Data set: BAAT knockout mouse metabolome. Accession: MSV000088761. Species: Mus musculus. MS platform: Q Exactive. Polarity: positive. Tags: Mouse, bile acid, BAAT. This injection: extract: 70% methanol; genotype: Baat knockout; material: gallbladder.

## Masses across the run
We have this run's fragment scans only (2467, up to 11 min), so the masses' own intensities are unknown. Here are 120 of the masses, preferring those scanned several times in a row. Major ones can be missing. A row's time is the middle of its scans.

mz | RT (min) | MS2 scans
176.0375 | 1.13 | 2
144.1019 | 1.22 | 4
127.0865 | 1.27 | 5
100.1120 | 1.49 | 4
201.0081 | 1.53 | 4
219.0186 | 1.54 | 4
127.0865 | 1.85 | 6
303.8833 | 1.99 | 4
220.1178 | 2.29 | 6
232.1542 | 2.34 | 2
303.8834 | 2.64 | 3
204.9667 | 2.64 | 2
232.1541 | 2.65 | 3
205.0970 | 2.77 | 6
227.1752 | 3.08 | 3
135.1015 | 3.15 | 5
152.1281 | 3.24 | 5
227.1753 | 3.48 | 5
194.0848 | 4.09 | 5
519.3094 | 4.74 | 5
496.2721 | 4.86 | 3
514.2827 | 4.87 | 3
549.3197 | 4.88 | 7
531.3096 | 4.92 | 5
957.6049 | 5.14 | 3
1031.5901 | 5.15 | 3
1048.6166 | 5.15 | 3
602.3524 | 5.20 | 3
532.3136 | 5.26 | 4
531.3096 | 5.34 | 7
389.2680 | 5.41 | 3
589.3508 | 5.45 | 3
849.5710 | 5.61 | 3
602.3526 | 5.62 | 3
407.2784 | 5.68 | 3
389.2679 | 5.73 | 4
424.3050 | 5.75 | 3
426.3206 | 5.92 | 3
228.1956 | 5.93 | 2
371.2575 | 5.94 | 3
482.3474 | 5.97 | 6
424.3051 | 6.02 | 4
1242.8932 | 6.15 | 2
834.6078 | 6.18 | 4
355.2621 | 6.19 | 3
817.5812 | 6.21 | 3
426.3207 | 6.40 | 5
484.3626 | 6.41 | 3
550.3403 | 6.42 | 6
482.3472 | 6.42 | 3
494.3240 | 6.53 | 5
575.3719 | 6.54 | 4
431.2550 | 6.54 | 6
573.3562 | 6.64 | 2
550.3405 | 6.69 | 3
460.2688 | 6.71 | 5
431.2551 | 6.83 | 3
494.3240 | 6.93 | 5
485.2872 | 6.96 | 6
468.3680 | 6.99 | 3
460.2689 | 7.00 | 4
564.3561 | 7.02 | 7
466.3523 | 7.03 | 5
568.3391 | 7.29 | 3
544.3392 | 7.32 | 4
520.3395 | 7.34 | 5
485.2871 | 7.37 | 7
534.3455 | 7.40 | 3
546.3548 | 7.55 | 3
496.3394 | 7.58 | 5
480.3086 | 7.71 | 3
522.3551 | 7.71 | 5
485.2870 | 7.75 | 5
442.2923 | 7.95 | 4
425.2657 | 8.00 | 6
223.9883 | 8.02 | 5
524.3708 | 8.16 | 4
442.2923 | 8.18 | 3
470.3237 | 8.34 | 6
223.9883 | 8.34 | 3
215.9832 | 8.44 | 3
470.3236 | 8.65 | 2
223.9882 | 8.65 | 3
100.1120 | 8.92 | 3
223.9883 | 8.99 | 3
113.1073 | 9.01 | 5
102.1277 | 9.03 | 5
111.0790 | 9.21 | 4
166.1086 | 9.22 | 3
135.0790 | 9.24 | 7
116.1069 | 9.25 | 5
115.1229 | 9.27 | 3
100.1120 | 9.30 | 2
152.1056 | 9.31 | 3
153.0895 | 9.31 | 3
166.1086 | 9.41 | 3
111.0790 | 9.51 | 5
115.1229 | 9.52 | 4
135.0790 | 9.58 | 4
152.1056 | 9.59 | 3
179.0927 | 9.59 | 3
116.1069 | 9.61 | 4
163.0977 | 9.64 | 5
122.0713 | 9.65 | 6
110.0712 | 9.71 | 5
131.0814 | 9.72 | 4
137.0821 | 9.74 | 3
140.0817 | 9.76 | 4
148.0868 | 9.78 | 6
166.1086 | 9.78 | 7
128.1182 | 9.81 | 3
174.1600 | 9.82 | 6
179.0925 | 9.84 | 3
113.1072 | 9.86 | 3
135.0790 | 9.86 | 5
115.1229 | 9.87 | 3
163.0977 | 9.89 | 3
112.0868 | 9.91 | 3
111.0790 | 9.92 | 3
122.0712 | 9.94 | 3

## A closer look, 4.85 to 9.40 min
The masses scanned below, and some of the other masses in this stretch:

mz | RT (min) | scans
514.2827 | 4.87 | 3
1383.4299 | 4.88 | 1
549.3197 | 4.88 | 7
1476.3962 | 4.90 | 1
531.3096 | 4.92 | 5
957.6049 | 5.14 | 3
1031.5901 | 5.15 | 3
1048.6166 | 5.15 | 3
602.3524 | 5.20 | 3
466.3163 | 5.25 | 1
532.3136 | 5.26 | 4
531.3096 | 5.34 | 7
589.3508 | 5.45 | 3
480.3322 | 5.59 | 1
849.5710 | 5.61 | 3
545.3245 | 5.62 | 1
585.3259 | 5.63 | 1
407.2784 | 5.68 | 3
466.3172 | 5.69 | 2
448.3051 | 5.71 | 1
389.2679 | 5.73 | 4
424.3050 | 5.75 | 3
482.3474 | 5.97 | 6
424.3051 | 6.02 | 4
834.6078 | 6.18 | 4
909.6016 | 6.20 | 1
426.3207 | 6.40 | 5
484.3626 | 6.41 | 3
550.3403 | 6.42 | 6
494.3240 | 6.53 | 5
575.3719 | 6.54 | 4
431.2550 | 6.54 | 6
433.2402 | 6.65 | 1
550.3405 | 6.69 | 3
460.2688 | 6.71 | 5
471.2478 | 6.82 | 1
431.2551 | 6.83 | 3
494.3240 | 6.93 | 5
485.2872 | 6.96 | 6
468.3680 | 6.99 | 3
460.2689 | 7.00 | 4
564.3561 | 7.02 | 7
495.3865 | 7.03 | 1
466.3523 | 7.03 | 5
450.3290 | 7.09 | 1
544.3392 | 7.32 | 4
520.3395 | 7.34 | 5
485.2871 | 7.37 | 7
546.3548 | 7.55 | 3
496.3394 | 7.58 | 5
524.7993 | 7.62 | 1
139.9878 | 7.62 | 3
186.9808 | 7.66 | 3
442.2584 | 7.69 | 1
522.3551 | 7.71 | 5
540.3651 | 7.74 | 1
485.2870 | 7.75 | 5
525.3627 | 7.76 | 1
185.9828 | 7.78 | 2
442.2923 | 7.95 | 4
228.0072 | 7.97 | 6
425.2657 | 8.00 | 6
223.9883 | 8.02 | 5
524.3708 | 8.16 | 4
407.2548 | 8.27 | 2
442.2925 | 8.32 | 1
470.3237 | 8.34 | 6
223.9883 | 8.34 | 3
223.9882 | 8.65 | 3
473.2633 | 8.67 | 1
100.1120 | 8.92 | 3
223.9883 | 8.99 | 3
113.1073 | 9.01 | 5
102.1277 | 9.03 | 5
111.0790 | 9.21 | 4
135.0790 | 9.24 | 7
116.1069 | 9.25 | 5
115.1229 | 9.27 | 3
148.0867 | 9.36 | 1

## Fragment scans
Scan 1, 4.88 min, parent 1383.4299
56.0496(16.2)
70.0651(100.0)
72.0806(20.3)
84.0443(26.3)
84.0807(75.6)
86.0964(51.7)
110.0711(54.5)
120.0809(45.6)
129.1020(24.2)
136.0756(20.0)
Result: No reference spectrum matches. No confident formula. Low-mass fragments fit 136.0756 C8H10NO+, 129.1020 C6H13N2O+, 120.0809 C8H10N+, 110.0711 C5H8N3+, 86.0964 C5H12N+, 84.0807 C5H10N+, 84.0443 C4H6NO+, 72.0806 C4H10N+, 70.0651 C4H8N+, 56.0496 C3H6N+. Possible markers: 136.0756 (tyrosine immonium), 120.0809 (phenylalanine immonium), 110.0711 (histidine immonium).

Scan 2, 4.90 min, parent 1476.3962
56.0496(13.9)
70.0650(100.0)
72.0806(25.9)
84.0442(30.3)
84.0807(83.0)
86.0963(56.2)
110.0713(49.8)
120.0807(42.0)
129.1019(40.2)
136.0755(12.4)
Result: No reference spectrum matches. No confident formula. Low-mass fragments fit 136.0755 C8H10NO+, 129.1019 C6H13N2O+, 120.0807 C8H10N+, 110.0713 C5H8N3+, 86.0963 C5H12N+, 84.0807 C5H10N+, 84.0442 C4H6NO+, 72.0806 C4H10N+, 70.0650 C4H8N+, 56.0496 C3H6N+. Possible markers: 120.0807 (phenylalanine immonium), 110.0713 (histidine immonium), 86.0963 (leucine or isoleucine immonium).

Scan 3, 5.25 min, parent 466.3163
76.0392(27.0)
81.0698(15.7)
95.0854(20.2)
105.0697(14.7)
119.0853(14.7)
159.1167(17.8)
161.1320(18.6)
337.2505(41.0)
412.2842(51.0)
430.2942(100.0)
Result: [M+H]+ of C26H43NO6, probably glycocholic acid, CC(CCC(=O)NCC(=O)O)C1CCC2C3C(O)CC4CC(O)CCC4(C)C3CC(O)C12C. Likely class: Steroids and steroid derivatives.
Peaks:
  76.0392 C2H6NO2+
  81.0698 C6H9+
  95.0854 C7H11+
  105.0697 C8H9+
  119.0853 C9H11+
  159.1167 C12H15+
  161.1320 C12H17+
  412.2842 C26H38NO3+ (3 H2O lost)
  430.2942 C26H40NO4+ (2 H2O lost)
Possible structures for C26H43NO6 [M+H]+ (probability):
  glycocholic acid, CC(CCC(=O)NCC(=O)O)C1CCC2C3C(O)CC4CC(O)CCC4(C)C3CC(O)C12C: 0.75
  CC(CCC(=O)NCC(=O)O)C1CCC2C3(O)CCC4CC(O)CCC4(C)C3CC(O)C12C: 0.03
  none of these: 0.22

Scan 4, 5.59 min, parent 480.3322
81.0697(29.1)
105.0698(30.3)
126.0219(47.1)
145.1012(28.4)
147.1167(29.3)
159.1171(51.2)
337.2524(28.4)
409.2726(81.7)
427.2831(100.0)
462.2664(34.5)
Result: Level 3: related to the [M+NH4]+ ion of 3-Dehydrocholic acid, CC(CCC(=O)O)C1CCC2C3C(O)CC4CC(=O)CCC4(C)C3CC(O)C12C, with +C3H4O (+56.0262 Da). Likely C27H42O6, observed as [M+NH4]+. Treat the relationship as a lead only.
Peaks:
  81.0697 C6H9+
  105.0698 C8H9+
  145.1012 C11H13+
  147.1167 C11H15+
  159.1171 C12H15+
  409.2726 C27H37O3+
  427.2831 C27H39O4+ (2 H2O + NH3 lost)

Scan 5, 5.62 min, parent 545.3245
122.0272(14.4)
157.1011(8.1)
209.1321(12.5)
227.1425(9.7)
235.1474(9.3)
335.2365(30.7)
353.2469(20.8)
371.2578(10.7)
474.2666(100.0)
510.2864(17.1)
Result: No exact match. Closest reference: Cys-CA, CC(CCC(=O)NC(CS)C(=O)O)C1CCC2C3C(O)CC4CC(O)CCC4(C)C3CC(O)C12C ([M+NH4]+ 529.3306), shifted by +15.9949 (+O). So [M+NH4]+ of C27H45NO7S. The formula is firmer than the structure.
Peaks:
  122.0272 C3H8NO2S+
  157.1011 C12H13+
  227.1425 C16H19O+
  474.2666 C27H40NO4S+
  510.2864 C27H44NO6S+ (H2O + NH3 lost)

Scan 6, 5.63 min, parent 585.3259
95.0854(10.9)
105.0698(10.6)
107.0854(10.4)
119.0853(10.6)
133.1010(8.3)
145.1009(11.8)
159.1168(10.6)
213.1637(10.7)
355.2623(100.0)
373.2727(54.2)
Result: Ion formula C30H49O11+; adduct and structure open.
Peaks:
  95.0854 C7H11+
  105.0698 C8H9+
  107.0854 C8H11+
  119.0853 C9H11+
  133.1010 C10H13+
  145.1009 C11H13+
  159.1168 C12H15+
  213.1637 C16H21+
  355.2623 C24H35O2+
  373.2727 C24H37O3+
Possible structures for C30H48O11 [M+H]+ (probability):
  hyocholate 6-O-(beta-glucuronate), CC(CCC(=O)O)C1CCC2C3C(O)C(OC4OC(C(=O)O)C(O)C(O)C4O)C4CC(O)CCC4(C)C3CCC12C: 0.08
  CC(CCC(=O)O)C1CCC2C3C(OC4OC(C(=O)O)C(O)C(O)C4O)C(O)C4CC(O)CCC4(C)C3CCC12C: 0.06
  none of these: 0.86

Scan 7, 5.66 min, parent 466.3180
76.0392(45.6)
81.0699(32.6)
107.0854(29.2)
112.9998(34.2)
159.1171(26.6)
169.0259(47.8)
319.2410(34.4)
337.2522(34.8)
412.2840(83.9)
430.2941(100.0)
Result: [M+H]+ of C26H43NO6, probably glycocholic acid, CC(CCC(=O)NCC(=O)O)C1CCC2C3C(O)CC4CC(O)CCC4(C)C3CC(O)C12C.
Peaks:
  76.0392 C2H6NO2+
  81.0699 C6H9+
  107.0854 C8H11+
  159.1171 C12H15+
  319.2410 C24H31+
  337.2522 C24H33O+
  412.2840 C26H38NO3+ (3 H2O lost)
  430.2941 C26H40NO4+ (2 H2O lost)
Possible structures for C26H43NO6 [M+H]+ (probability):
  glycocholic acid, CC(CCC(=O)NCC(=O)O)C1CCC2C3C(O)CC4CC(O)CCC4(C)C3CC(O)C12C: 0.75
  CC(CCC(=O)NCC(=O)O)C1CCC2C3(O)CCC4CC(O)CCC4(C)C3CC(O)C12C: 0.03
  none of these: 0.22

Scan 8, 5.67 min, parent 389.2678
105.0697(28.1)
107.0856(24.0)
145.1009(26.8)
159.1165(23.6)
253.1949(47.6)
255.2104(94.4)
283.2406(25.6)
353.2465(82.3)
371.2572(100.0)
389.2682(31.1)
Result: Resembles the [M+H-H2O]+ spectrum of a known compound (CC(C(O)CC(=O)O)C1CCC2C3C(O)CC4CC(O)CCC4(C)C3CCC12C, m/z 391.2843); the precursor differs by -H2. That gives C24H37O4+. The link is tentative.
Peaks:
  105.0697 C8H9+
  107.0856 C8H11+
  145.1009 C11H13+
  159.1165 C12H15+
  253.1949 C19H25+
  255.2104 C19H27+
  353.2465 C24H33O2+ (2 H2O lost)
  371.2572 C24H35O3+ (H2O lost)
  389.2682 C24H37O4+ precursor

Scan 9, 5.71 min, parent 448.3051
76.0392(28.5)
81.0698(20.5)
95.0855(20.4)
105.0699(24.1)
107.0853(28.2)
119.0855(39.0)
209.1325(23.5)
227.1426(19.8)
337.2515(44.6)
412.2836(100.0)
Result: Appears at about the same time as scan 7, and the two masses fit one molecule, C26H43NO6, as [M+H]+ there and [M+H-H2O]+ here. So this ion is probably C26H42NO5+.
Peaks:
  76.0392 C2H6NO2+
  81.0698 C6H9+
  95.0855 C7H11+
  105.0699 C8H9+
  107.0853 C8H11+
  119.0855 C9H11+
  209.1325 C16H17+
  227.1426 C16H19O+
  337.2515 C24H33O+
  412.2836 C26H38NO3+ (2 H2O lost)

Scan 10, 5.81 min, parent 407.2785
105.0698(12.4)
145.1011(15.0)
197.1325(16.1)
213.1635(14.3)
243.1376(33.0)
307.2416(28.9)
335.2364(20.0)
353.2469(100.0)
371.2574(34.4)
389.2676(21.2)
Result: Neutral formula C24H38O5 ([M+H]+); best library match 3-alpha-7-beta-12-keto, SMILES CC(CCC(=O)O)C1CCC2C3C(O)CC4CC(O)CCC4(C)C3CC(=O)C12C.
Peaks:
  105.0698 C8H9+
  145.1011 C11H13+
  197.1325 C15H17+
  213.1635 C16H21+
  307.2416 C23H31+
  335.2364 C24H31O+
  353.2469 C24H33O2+ (3 H2O lost)
  371.2574 C24H35O3+ (2 H2O lost)
  389.2676 C24H37O4+ (H2O lost)

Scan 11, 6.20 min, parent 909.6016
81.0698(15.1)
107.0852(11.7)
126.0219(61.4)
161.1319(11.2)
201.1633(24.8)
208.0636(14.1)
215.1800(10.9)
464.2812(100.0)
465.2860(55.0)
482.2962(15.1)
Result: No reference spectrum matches. No confident formula. Low-mass fragments fit 161.1319 C12H17+, 107.0852 C8H11+, 81.0698 C6H9+.

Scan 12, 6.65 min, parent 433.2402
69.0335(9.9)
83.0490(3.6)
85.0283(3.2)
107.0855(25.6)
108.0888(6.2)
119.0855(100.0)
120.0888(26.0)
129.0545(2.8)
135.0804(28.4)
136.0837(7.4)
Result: Tentative composition C24H34NO6+. The selected precursor is its M+1 isotope peak.

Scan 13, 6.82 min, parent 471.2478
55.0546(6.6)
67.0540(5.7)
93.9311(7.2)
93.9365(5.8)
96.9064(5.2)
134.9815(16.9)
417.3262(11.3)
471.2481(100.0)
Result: Ion formula C22H41NaO7P+; adduct and structure open. This ion alone may not settle the call.

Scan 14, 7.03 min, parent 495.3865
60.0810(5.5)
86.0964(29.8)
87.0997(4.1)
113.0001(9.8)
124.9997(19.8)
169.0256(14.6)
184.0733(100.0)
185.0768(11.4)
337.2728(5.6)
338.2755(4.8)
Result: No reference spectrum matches. No confident formula. Low-mass fragments fit 86.0964 C5H12N+, 60.0810 C3H10N+.

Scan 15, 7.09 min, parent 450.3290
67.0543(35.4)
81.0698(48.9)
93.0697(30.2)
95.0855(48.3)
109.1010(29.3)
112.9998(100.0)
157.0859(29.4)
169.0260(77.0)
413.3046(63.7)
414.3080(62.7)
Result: Ion formula C27H45O5+; adduct and structure open. The selected precursor is its M+1 isotope peak.

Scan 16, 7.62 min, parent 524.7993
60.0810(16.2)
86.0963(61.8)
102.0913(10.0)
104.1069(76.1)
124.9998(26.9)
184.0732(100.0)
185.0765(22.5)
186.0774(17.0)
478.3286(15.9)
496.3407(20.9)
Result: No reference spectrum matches. No confident formula. Low-mass fragments fit 104.1069 C5H14NO+, 102.0913 C5H12NO+, 86.0963 C5H12N+, 60.0810 C3H10N+. Possible markers: 104.1069 (choline).

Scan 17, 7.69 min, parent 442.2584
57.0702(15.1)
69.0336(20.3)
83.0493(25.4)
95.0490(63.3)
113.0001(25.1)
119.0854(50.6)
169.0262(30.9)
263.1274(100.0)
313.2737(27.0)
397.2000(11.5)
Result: Tentative composition C26H36NO5+. This ion alone may not settle the call.
Peaks:
  57.0702 C4H9+
  69.0336 C4H5O+
  83.0493 C5H7O+
  95.0490 C6H7O+
  119.0854 C9H11+
  263.1274 C15H19O4+
  397.2000 C24H29O5+ (C2H7N lost)

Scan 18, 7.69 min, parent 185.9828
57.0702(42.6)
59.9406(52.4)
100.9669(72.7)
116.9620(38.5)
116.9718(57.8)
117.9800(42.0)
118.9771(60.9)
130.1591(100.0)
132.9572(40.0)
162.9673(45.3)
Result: Likely inorganic or metal-containing ion.

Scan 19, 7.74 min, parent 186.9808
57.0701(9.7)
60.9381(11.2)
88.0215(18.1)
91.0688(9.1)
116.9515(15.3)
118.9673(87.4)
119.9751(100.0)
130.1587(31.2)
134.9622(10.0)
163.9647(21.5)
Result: Likely inorganic or metal-containing ion.

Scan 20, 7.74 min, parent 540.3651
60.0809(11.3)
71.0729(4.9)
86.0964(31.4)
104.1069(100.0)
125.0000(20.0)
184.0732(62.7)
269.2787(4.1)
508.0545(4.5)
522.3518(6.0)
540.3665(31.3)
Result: C26H55NO8P+; most likely C26H54NO8P as [M+H]+. No structure assigned.
Peaks:
  60.0809 C3H10N+
  86.0964 C5H12N+
  104.1069 C5H14NO+
  125.0000 C2H6O4P+
  184.0732 C5H15NO4P+
  540.3665 C26H55NO8P+ precursor

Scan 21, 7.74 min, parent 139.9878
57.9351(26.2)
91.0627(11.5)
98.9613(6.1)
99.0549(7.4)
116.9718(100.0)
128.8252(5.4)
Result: Likely inorganic or metal-containing ion. This scan alone may not settle the call.

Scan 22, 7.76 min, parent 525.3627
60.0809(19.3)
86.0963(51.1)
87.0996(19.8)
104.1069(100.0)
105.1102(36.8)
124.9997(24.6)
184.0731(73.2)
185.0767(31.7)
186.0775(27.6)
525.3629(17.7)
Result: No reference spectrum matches. No confident formula. Low-mass fragments fit 104.1069 C5H14NO+, 86.0963 C5H12N+, 60.0809 C3H10N+. Possible markers: 104.1069 (choline).

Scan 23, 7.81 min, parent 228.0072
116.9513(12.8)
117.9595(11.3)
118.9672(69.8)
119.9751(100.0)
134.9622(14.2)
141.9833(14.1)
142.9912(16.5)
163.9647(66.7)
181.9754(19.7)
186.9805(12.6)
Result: Likely inorganic or metal-containing ion.

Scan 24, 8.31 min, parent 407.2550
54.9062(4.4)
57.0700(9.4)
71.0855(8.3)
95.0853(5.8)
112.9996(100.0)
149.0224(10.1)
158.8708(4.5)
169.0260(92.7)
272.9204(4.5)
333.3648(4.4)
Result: C20H40O6P+; most likely C20H39O6P as [M+H]+. No structure assigned.
Peaks:
  57.0700 C4H9+
  71.0855 C5H11+
  95.0853 C7H11+
  112.9996 CH6O4P+
  149.0224 C8H5O3+
  169.0260 C4H10O5P+
Possible structures (probability):
  CCCCCCCCCCCCCCCC(=O)OCC1COP(=O)(OC)O1 as [M+H]+ (in silico): 0.16
  CCCCCCCCCCCCCCCC(=O)OCC(O)COP(=O)(O)OC as [M+H-H2O]+: 0.09
  none of these: 0.75

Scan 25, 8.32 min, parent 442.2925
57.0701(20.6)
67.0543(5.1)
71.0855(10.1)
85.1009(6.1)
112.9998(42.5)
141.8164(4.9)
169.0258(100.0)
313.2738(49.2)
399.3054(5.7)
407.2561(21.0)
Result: [M+NH4]+ of C20H41O7P; a weak lead is CCCCCCCCCCCCCCCC(=O)OCC(O)COP(=O)(O)OC or something close to it.
Peaks:
  57.0701 C4H9+
  67.0543 C5H7+
  71.0855 C5H11+
  85.1009 C6H13+
  112.9998 CH6O4P+
  169.0258 C4H10O5P+
  313.2738 C19H37O3+
  407.2561 C20H40O6P+ (H2O + NH3 lost)

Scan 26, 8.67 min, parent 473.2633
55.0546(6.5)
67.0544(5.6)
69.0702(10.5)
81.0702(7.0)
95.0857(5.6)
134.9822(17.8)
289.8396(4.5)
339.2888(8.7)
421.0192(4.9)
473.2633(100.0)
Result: Tentative composition C22H43NaO7P+.
Peaks:
  55.0546 C4H7+
  67.0544 C5H7+
  69.0702 C5H9+
  81.0702 C6H9+
  95.0857 C7H11+
  134.9822 CH5NaO4P+
  339.2888 C21H39O3+
  473.2633 C22H43NaO7P+ precursor
Possible structures for C22H43O7P [M+Na]+ (probability):
  CCCCCCCCC=CCCCCCCCC(=O)OC(CO)COP(=O)(O)OC: 0.29
  none of these: 0.71

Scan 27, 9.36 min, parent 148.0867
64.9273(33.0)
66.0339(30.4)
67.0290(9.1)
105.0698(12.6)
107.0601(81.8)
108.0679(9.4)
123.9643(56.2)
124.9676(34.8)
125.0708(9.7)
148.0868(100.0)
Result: Ion formula C8H10N3+; adduct and structure open.

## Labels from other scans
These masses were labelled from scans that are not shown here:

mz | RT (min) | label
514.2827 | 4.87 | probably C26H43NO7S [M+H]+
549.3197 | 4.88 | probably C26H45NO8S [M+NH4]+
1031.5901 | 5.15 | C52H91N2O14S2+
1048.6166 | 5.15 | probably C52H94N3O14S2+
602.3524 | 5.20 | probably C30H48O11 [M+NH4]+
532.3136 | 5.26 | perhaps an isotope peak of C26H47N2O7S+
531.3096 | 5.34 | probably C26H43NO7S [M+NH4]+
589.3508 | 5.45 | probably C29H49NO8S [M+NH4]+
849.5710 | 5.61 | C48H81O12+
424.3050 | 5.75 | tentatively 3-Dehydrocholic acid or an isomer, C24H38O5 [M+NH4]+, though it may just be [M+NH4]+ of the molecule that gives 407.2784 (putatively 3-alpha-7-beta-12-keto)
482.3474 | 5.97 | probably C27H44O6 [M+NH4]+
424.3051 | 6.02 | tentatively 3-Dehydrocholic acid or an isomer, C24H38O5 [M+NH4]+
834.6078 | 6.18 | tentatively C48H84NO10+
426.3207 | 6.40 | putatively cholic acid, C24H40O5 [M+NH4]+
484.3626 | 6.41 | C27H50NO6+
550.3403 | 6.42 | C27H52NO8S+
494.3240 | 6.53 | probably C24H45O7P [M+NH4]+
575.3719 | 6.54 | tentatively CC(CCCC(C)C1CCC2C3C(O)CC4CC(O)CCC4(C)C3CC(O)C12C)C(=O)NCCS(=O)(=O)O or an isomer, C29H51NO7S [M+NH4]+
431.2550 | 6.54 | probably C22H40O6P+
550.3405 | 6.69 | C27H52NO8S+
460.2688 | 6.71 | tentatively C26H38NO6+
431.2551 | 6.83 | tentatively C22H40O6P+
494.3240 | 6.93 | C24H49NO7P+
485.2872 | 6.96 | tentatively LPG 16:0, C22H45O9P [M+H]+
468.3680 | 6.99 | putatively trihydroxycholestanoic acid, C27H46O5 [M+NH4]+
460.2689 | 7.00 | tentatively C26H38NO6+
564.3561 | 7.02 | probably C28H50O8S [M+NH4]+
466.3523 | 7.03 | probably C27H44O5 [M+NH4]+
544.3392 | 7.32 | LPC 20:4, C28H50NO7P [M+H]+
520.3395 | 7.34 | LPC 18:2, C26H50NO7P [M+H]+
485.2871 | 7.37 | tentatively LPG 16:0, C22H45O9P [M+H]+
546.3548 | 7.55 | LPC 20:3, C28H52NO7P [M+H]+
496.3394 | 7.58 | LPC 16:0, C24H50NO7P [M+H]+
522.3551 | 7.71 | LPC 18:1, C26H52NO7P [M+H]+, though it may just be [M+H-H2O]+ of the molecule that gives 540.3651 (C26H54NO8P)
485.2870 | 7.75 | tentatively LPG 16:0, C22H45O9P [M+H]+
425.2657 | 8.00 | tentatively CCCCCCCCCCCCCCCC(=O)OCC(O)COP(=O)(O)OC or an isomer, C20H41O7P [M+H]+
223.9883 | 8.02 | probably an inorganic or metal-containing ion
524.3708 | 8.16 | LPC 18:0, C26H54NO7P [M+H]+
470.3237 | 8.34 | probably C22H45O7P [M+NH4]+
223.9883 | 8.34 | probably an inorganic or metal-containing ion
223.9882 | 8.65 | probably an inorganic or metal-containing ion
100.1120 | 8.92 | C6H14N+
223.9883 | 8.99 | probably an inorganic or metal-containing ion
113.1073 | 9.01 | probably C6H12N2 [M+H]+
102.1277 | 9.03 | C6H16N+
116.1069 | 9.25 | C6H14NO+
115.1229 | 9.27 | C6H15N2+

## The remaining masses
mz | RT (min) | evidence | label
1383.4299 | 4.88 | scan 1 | unlabelled
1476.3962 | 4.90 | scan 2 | unlabelled
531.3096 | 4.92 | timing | probably [M+NH4]+ of the molecule that gives 514.2827 (C26H43NO7S)
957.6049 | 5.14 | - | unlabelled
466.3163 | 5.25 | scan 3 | likely glycocholic acid, C26H43NO6 [M+H]+
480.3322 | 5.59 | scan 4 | probably C27H42O6 [M+NH4]+
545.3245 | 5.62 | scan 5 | probably C27H45NO7S [M+NH4]+
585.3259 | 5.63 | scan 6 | C30H49O11+
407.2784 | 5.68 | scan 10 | putatively 3-alpha-7-beta-12-keto, C24H38O5 [M+H]+
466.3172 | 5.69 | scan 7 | likely glycocholic acid, C26H43NO6 [M+H]+
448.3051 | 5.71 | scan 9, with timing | probably [M+H-H2O]+ of the molecule that gives 466.3172 (likely glycocholic acid)
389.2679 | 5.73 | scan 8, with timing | probably [M+H-H2O]+ of the molecule that gives 407.2784 (putatively 3-alpha-7-beta-12-keto)
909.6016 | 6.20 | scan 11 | unlabelled
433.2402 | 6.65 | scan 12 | perhaps an isotope peak of C24H34NO6+
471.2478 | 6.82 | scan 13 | probably C22H41NaO7P+
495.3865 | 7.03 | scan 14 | unlabelled
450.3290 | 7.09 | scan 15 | perhaps an isotope peak of C27H45O5+
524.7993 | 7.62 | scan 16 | unlabelled
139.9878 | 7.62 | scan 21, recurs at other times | probably an inorganic or metal-containing ion (perhaps background, or a peak's tail)
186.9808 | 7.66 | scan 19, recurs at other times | probably an inorganic or metal-containing ion (perhaps background, or a peak's tail)
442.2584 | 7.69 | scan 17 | tentatively C26H36NO5+
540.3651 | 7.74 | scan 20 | probably C26H54NO8P [M+H]+
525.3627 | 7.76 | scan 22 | unlabelled
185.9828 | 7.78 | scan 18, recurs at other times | probably an inorganic or metal-containing ion (perhaps background, or a peak's tail)
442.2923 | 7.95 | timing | probably [M+NH4]+ of the molecule that gives 425.2657 (tentatively CCCCCCCCCCCCCCCC(=O)OCC(O)COP(=O)(O)OC or an isomer)
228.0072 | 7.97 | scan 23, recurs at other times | probably an inorganic or metal-containing ion (perhaps background, or a peak's tail)
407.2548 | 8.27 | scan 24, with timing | probably [M+H-H2O]+ of the molecule that gives 442.2925 (tentatively CCCCCCCCCCCCCCCC(=O)OCC(O)COP(=O)(O)OC or an isomer)
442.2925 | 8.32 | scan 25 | tentatively CCCCCCCCCCCCCCCC(=O)OCC(O)COP(=O)(O)OC or an isomer, C20H41O7P [M+NH4]+
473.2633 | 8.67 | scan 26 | tentatively C22H43NaO7P+
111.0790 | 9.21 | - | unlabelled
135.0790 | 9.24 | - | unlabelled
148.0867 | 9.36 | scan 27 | probably C8H10N3+

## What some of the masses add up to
- At 4.87 min, 2 masses probably come from one molecule, C26H43NO7S: 514.2827 [M+H]+ and 531.3096 [M+NH4]+.
- At 5.68 min, 2 masses probably come from one molecule, putatively 3-alpha-7-beta-12-keto (C24H38O5): 407.2784 [M+H]+ and 389.2679 [M+H-H2O]+.
- At 5.69 min, 2 masses probably come from one molecule, likely glycocholic acid (C26H43NO6): 466.3172 [M+H]+ and 448.3051 [M+H-H2O]+.
- At 8.00 min, 2 masses probably come from one molecule, tentatively CCCCCCCCCCCCCCCC(=O)OCC(O)COP(=O)(O)OC or an isomer (C20H41O7P): 425.2657 [M+H]+ and 442.2923 [M+NH4]+.
- At 8.32 min, 2 masses probably come from one molecule, tentatively CCCCCCCCCCCCCCCC(=O)OCC(O)COP(=O)(O)OC or an isomer (C20H41O7P): 442.2925 [M+NH4]+ and 407.2548 [M+H-H2O]+.